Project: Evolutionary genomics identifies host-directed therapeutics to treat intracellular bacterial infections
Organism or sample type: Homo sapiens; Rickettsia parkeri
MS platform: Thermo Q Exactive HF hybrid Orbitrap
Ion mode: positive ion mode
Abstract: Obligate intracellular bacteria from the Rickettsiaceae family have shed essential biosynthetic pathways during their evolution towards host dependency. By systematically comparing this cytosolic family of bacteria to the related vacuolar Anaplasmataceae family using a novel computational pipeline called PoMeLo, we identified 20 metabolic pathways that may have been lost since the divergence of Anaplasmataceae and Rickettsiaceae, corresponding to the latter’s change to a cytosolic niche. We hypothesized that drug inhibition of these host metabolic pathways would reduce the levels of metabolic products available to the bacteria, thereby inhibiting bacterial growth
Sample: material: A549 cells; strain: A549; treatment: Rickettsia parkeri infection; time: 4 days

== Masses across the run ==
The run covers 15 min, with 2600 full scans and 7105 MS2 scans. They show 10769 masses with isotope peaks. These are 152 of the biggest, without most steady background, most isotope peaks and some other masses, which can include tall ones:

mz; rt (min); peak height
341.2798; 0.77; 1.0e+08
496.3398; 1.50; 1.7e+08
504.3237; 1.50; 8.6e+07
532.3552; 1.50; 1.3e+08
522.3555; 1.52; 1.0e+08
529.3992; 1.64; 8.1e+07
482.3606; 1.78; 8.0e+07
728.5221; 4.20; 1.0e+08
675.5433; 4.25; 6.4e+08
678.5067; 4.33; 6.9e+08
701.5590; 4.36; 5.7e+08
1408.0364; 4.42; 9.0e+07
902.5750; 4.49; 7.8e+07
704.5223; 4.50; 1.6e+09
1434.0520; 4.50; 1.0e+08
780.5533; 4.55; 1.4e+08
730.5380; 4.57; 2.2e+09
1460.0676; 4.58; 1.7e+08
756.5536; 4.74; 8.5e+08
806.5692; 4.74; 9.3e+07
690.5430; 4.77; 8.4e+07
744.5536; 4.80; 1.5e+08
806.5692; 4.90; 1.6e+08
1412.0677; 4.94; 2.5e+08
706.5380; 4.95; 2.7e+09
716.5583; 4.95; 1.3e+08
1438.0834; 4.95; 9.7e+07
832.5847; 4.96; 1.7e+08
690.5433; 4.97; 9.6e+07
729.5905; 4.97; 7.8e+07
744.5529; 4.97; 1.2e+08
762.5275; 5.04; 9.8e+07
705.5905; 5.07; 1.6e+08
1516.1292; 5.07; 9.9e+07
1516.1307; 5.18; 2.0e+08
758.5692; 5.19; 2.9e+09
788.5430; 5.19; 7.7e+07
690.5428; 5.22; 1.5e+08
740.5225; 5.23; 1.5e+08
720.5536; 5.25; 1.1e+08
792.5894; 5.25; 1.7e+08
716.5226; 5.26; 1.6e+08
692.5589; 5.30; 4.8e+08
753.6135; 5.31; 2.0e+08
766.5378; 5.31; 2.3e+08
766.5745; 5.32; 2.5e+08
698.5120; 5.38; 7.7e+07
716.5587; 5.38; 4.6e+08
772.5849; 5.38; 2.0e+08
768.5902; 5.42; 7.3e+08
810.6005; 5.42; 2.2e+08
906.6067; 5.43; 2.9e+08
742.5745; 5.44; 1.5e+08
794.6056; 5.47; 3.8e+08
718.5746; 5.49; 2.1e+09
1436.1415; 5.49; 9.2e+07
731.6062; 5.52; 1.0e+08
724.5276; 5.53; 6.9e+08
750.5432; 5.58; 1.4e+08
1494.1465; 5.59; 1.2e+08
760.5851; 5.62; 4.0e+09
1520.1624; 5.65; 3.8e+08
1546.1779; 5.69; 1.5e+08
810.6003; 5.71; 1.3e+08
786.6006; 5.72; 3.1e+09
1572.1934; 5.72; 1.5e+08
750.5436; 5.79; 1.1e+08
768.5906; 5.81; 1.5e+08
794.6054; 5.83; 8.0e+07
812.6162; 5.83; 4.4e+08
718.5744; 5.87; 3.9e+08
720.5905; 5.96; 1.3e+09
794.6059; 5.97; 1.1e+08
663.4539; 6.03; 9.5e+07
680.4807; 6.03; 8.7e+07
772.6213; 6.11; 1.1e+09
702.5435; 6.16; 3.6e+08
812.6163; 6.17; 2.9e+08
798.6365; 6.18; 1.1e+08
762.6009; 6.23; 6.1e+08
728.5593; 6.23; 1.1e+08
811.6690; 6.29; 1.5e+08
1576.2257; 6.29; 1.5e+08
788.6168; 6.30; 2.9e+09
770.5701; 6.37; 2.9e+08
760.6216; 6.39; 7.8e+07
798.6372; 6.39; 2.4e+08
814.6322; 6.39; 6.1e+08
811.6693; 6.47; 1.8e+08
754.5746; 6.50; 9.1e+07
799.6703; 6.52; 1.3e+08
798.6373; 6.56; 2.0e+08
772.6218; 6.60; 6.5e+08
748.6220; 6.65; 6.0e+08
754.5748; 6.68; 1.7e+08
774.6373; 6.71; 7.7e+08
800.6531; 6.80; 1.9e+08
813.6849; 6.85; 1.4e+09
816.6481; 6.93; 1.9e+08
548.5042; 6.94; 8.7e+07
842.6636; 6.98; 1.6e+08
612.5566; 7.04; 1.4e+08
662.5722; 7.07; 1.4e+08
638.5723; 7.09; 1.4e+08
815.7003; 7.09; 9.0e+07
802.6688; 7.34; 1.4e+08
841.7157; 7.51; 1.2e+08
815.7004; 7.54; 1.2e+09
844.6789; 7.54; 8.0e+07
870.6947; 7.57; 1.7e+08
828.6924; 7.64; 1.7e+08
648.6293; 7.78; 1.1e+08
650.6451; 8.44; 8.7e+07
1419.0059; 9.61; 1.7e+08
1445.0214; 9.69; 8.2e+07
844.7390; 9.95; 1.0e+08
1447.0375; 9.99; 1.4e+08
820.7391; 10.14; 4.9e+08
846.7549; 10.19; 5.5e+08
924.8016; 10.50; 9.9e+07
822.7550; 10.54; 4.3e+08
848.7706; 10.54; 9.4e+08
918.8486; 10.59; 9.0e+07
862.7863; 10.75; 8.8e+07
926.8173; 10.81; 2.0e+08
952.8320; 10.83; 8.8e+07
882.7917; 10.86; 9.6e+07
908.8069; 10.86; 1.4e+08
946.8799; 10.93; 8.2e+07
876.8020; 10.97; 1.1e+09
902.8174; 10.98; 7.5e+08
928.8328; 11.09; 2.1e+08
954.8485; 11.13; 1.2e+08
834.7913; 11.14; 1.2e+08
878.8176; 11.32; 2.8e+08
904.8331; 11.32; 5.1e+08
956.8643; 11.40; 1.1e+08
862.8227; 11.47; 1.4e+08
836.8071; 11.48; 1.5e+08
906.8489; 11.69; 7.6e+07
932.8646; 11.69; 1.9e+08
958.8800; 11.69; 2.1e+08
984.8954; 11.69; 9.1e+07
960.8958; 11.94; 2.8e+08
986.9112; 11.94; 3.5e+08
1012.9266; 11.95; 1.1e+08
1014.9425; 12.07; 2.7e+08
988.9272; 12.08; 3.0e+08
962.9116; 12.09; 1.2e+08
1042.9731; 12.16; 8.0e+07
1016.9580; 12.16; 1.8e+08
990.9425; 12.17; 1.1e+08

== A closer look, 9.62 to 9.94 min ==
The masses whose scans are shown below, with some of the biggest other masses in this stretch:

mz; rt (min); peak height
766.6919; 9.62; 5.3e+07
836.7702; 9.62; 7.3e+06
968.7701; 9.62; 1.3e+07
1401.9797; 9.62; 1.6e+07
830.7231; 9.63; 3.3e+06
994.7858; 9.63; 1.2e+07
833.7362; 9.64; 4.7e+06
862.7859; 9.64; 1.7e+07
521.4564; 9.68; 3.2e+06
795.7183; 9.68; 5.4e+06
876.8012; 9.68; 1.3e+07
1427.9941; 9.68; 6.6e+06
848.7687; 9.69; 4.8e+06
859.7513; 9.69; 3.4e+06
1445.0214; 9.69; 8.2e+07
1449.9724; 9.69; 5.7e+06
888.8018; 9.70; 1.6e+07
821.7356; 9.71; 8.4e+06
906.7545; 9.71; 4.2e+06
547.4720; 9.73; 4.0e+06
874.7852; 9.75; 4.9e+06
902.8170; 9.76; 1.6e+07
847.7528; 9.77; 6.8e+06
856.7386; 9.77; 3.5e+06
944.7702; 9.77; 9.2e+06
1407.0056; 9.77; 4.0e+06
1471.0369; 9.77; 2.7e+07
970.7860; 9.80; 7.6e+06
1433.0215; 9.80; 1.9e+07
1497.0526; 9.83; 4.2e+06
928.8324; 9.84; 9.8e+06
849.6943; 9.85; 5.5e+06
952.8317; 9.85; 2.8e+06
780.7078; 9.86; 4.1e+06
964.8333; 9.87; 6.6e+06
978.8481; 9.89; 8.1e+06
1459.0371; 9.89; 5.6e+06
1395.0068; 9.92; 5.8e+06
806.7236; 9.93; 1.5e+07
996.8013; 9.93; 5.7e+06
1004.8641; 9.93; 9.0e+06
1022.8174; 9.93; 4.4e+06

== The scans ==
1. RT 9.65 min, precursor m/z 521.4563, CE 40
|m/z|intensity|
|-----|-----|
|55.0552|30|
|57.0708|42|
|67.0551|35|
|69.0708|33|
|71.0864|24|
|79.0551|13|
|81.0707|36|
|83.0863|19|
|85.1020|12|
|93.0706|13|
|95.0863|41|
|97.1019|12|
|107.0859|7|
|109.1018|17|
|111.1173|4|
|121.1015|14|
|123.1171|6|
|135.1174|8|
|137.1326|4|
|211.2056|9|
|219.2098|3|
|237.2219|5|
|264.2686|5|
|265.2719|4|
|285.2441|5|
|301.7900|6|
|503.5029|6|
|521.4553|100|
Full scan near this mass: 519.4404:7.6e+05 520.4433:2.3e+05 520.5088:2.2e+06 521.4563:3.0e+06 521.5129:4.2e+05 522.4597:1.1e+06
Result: By mass alone: 135.1174 C10H15+, 123.1171 C9H15+, 121.1015 C9H13+, 111.1173 C8H15+, 109.1018 C8H13+, 107.0859 C8H11+, 97.1019 C7H13+, 95.0863 C7H11+, 93.0706 C7H9+, 85.1020 C6H13+, 83.0863 C6H11+, 81.0707 C6H9+, 79.0551 C6H7+, 71.0864 C5H11+, 69.0708 C5H9+, 67.0551 C5H7+.

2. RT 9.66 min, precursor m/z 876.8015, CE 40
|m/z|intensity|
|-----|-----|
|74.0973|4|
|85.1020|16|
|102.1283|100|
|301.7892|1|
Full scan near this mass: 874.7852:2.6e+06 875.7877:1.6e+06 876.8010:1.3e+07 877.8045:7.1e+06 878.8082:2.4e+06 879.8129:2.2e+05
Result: Best ion formula, uncertain: C55H106NO6+. Confidence 0.85. Likely class: Glycerolipids.
Peak assignments:
- 85.1020 C6H13+

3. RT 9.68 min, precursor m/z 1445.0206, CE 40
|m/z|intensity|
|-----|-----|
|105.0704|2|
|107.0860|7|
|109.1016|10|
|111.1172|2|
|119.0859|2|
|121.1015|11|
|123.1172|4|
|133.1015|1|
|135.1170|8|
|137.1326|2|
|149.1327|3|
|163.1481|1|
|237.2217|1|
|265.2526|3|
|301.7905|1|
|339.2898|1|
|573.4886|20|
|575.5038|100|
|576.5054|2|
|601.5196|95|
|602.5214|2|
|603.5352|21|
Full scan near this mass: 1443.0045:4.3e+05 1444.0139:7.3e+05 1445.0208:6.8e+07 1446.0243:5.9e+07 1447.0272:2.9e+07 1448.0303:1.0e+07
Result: Ion formula C79H148NO17P2+; adduct and structure open. Much of the strong signal is not assigned to this ion.

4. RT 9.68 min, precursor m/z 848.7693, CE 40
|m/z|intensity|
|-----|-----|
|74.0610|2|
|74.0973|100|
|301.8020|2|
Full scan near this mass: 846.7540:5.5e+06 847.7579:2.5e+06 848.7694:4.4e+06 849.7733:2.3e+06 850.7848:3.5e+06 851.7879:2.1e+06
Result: Best ion formula, uncertain: C53H102NO6+. Confidence 0.77.

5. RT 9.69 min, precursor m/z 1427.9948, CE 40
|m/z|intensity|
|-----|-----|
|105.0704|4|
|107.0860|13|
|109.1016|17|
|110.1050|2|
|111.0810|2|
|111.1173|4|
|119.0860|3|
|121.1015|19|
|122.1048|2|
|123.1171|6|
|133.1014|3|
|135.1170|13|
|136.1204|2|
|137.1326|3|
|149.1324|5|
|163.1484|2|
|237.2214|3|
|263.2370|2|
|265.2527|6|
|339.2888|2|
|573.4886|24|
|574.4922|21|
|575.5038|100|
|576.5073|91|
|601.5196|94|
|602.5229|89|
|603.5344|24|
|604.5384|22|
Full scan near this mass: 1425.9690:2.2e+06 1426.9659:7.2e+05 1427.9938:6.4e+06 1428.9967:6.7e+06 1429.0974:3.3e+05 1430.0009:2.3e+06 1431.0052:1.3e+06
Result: Appears at about the same time as scan 3, and the two masses fit one molecule, C79H144O17P2, as [M+NH4]+ there and [M+H]+ here. The ion is then C79H145O17P2+.

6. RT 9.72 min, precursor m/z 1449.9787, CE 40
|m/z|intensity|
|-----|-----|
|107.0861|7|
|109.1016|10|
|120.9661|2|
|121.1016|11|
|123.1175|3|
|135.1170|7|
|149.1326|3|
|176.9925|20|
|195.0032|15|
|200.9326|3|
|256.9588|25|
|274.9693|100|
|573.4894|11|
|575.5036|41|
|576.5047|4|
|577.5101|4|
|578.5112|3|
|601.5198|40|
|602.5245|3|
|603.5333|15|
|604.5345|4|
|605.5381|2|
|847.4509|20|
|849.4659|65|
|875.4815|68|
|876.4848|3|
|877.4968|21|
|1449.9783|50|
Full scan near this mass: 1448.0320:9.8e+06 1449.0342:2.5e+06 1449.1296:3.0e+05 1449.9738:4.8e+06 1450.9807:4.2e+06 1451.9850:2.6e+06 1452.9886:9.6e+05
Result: Elutes with scan 3, and together they fit one molecule, C79H144O17P2, as [M+NH4]+ there and [M+Na]+ here. The ion is then C79H144NaO17P2+.

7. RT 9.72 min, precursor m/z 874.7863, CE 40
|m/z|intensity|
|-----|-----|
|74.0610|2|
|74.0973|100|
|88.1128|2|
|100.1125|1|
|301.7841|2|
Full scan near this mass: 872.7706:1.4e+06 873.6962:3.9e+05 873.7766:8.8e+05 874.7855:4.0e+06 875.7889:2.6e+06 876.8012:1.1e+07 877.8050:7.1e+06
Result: Best ion formula, uncertain: C55H104NO6+. Confidence 0.83.

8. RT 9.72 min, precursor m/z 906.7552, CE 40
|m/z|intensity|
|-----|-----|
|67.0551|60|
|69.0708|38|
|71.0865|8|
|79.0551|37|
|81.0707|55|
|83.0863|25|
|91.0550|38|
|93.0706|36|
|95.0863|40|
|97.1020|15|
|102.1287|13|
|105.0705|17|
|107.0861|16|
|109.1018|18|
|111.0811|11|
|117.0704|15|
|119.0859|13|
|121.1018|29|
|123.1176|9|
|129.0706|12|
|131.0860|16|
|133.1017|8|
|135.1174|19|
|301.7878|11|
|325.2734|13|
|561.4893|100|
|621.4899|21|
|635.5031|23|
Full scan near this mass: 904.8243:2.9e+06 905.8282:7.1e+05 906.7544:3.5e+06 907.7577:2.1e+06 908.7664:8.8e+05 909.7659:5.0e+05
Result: Ion formula C58H100NO6+; adduct and structure open. Confidence 0.99. Likely class: Glycerolipids.
Peak assignments:
- 621.4899 C41H65O4+
- 135.1174 C10H15+
- 133.1017 C10H13+
- 131.0860 C10H11+
- 129.0706 C10H9+
- 123.1176 C9H15+
- 121.1018 C9H13+
- 119.0859 C9H11+
- 117.0704 C9H9+
- 111.0811 C7H11O+
- 109.1018 C8H13+
- 107.0861 C8H11+
- 105.0705 C8H9+
- 97.1020 C7H13+
- 95.0863 C7H11+
- 93.0706 C7H9+
- 91.0550 C7H7+
- 83.0863 C6H11+
- 81.0707 C6H9+
- 79.0551 C6H7+
- 71.0865 C5H11+
- 69.0708 C5H9+
- 67.0551 C5H7+

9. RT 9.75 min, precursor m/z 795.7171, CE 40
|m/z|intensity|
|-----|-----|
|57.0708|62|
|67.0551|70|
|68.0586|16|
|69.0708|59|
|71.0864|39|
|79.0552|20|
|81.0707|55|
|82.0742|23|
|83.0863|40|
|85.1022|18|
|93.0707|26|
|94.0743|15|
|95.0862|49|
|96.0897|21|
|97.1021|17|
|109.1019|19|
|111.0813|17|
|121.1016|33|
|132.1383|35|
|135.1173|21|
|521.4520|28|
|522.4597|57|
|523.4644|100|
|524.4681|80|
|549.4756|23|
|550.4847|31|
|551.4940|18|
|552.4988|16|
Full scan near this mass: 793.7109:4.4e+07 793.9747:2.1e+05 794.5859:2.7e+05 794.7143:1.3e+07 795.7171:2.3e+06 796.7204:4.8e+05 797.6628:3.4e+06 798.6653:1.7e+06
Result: By mass alone: 135.1173 C10H15+, 121.1016 C9H13+, 111.0813 C7H11O+, 109.1019 C8H13+, 97.1021 C7H13+, 95.0862 C7H11+, 93.0707 C7H9+, 85.1022 C6H13+, 83.0863 C6H11+, 81.0707 C6H9+, 79.0552 C6H7+, 71.0864 C5H11+, 69.0708 C5H9+, 67.0551 C5H7+.

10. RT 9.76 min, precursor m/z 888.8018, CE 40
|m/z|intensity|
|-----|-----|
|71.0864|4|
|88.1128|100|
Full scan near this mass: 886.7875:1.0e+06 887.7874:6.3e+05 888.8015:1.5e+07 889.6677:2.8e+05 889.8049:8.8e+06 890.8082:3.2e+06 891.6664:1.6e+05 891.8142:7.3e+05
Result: Best ion formula, uncertain: C56H106NO6+. Confidence 0.83. Likely class: Glycerolipids.
Peak assignments:
- 71.0864 C5H11+

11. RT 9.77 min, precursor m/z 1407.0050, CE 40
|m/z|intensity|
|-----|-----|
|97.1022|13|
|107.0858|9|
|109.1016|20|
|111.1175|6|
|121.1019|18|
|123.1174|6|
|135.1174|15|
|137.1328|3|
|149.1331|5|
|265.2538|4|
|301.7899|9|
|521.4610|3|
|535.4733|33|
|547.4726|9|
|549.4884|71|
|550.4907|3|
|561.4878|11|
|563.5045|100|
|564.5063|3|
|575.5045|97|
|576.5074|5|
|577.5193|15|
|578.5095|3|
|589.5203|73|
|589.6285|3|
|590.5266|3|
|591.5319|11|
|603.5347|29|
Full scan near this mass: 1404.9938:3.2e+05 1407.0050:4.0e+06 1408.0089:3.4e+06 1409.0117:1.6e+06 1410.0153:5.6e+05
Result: By mass alone: 149.1331 C11H17+, 135.1174 C10H15+, 123.1174 C9H15+, 121.1019 C9H13+, 111.1175 C8H15+, 109.1016 C8H13+, 107.0858 C8H11+, 97.1022 C7H13+.

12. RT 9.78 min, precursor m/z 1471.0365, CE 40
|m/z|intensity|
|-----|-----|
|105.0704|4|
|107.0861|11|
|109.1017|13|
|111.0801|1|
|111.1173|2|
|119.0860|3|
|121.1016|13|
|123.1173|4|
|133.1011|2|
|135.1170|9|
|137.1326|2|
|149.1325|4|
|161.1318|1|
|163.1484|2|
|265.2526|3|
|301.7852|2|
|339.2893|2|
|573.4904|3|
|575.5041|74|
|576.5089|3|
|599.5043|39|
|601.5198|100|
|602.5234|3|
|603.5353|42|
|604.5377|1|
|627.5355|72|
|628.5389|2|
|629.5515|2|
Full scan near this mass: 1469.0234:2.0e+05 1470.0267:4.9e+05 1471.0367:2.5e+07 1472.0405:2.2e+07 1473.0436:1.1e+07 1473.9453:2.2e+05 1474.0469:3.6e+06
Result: Ion formula C81H150NO17P2+; adduct and structure open. Much of the strong signal is not assigned to this ion.

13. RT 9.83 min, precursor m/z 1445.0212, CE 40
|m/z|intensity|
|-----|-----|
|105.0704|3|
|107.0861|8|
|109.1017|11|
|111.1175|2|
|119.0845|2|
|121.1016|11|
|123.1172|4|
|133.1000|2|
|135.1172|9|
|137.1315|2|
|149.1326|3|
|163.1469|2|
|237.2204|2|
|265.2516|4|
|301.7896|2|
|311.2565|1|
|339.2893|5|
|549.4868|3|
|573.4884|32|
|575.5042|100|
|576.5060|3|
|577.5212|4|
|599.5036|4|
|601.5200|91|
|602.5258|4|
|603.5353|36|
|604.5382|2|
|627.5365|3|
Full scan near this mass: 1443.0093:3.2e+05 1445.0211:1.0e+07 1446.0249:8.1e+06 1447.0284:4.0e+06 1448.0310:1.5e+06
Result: Ion formula C79H148NO17P2+; adduct and structure open. Much of the strong signal is not assigned to this ion.

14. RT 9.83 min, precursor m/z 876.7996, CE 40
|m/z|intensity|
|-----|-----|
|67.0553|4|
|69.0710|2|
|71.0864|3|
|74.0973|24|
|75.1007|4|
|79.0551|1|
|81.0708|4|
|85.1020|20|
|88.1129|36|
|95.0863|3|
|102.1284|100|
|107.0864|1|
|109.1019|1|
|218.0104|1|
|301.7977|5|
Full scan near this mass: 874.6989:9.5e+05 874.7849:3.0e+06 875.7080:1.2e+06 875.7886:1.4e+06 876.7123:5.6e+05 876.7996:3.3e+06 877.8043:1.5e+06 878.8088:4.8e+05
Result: Best ion formula, uncertain: C55H106NO6+. Confidence 0.85. Likely class: Glycerolipids.
Peak assignments:
- 85.1020 C6H13+
- 81.0708 C6H9+

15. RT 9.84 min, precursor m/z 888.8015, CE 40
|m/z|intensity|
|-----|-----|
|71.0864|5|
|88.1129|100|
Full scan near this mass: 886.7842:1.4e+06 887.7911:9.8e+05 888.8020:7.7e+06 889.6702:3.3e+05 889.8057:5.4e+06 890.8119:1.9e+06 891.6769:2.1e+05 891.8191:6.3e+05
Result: Best ion formula, uncertain: C56H106NO6+. Confidence 0.83. Likely class: Glycerolipids.
Peak assignments:
- 71.0864 C5H11+

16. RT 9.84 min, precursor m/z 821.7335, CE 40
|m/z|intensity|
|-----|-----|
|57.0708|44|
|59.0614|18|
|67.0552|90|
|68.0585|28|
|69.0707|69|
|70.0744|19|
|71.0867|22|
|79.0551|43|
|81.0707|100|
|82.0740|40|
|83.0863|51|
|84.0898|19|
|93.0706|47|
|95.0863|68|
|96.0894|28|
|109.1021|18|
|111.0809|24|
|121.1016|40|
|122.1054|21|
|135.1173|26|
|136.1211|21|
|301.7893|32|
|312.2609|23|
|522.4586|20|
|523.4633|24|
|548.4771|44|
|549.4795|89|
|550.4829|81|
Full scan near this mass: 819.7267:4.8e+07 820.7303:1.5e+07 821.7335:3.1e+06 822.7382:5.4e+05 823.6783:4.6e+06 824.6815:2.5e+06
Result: Best ion formula, uncertain: C50H97N2O6+. Another ion of the same compound would help confirm this. Confidence 0.84.
Peak assignments:
- 549.4795 C34H63NO4+•
- 135.1173 C10H15+
- 121.1016 C9H13+
- 111.0809 C7H11O+
- 109.1021 C8H13+
- 95.0863 C7H11+
- 93.0706 C7H9+
- 83.0863 C6H11+
- 81.0707 C6H9+
- 79.0551 C6H7+
- 71.0867 C5H11+
- 69.0707 C5H9+
- 67.0552 C5H7+
- 59.0614 C2H7N2+
- 57.0708 C4H9+

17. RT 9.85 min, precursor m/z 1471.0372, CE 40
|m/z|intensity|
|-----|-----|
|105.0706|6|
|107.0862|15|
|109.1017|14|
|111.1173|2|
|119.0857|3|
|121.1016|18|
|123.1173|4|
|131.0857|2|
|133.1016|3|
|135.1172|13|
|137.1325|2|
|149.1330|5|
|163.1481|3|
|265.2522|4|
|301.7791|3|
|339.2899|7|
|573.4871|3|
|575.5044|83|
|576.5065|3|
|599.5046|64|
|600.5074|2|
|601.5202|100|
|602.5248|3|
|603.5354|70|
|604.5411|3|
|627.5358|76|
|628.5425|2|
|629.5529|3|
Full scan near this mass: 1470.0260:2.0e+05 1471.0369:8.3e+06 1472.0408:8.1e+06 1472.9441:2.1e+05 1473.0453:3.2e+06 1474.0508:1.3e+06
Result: Ion formula C81H150NO17P2+; adduct and structure open. Much of the strong signal is not assigned to this ion.

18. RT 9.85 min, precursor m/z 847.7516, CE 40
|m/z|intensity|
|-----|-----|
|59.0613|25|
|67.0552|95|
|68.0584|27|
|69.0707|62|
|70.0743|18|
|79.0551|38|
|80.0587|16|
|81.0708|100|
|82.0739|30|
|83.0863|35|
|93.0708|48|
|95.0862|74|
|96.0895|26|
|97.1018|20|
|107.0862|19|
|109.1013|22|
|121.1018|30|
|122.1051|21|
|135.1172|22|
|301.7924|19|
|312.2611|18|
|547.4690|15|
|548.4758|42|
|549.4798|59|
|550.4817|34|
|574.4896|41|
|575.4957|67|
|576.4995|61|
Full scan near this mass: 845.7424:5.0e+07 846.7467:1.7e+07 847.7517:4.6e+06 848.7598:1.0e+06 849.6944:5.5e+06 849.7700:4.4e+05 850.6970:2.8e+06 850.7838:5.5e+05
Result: Best ion formula, uncertain: C52H99N2O6+. Another ion of the same compound would help confirm this. Confidence 0.50.
Peak assignments:
- 575.4957 C36H65NO4+•
- 549.4798 C34H63NO4+•
- 135.1172 C10H15+
- 121.1018 C9H13+
- 109.1013 C8H13+
- 107.0862 C8H11+
- 97.1018 C7H13+
- 95.0862 C7H11+
- 93.0708 C7H9+
- 83.0863 C6H11+
- 81.0708 C6H9+
- 79.0551 C6H7+
- 69.0707 C5H9+
- 67.0552 C5H7+
- 59.0613 C2H7N2+

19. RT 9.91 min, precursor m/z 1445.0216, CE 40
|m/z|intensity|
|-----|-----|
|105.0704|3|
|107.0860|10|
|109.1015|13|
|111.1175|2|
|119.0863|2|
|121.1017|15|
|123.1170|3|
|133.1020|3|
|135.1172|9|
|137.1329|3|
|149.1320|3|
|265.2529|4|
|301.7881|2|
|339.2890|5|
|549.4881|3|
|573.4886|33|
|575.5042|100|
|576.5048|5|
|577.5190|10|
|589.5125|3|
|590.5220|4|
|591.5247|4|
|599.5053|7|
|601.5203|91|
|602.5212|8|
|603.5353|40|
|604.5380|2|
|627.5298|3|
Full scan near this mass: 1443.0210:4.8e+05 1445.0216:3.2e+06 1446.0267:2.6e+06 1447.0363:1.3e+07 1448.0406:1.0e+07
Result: Ion formula C79H148NO17P2+; adduct and structure open. Much of the strong signal is not assigned to this ion.

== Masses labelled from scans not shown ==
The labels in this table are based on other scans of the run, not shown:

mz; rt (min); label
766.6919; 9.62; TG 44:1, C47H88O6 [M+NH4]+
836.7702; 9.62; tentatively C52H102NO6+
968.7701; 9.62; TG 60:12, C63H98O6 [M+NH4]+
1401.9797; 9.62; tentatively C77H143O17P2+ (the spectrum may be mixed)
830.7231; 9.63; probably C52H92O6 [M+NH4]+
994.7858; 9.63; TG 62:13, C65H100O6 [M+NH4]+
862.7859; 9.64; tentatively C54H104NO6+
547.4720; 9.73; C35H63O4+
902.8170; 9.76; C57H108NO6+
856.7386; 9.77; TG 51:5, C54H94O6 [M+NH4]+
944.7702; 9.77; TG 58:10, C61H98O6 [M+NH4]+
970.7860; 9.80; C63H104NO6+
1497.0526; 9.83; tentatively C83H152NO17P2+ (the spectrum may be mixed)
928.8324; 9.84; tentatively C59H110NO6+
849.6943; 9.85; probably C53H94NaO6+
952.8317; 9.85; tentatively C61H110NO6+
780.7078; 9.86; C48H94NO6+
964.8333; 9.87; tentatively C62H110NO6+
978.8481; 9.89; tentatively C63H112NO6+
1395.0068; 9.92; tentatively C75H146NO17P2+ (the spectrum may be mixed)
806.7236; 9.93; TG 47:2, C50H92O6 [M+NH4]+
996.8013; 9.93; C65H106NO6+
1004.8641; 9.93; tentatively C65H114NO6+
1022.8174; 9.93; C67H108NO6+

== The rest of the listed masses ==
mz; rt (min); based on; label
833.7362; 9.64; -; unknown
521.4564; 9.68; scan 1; unknown
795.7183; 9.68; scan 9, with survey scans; probably an isotope peak of 792.7076
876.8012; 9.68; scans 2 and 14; tentatively C55H106NO6+
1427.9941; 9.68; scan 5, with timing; probably [M+H]+ of the molecule that gives 1445.0214 (C79H144O17P2)
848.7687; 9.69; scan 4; tentatively C53H102NO6+
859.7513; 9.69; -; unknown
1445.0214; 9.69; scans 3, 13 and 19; probably C79H148NO17P2+ (the spectrum may be mixed), which with 1427.9941 and 1449.9724 fits [M+NH4]+ of C79H144O17P2
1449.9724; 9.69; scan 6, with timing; probably [M+Na]+ of the molecule that gives 1445.0214 (C79H144O17P2)
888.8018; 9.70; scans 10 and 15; tentatively C56H106NO6+
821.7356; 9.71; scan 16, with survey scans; probably an isotope peak of 818.7233, and not the ion that its scan alone suggests
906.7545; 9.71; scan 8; C58H100NO6+
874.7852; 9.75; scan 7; tentatively C55H104NO6+
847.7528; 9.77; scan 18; tentatively C52H99N2O6+
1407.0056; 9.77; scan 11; unknown
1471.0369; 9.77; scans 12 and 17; probably C81H150NO17P2+ (the spectrum may be mixed)
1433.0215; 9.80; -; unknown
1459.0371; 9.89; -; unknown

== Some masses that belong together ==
- At 9.69 min, 3 masses probably come from one molecule, C79H144O17P2: 1445.0214 [M+NH4]+, 1427.9941 [M+H]+ and 1449.9724 [M+Na]+.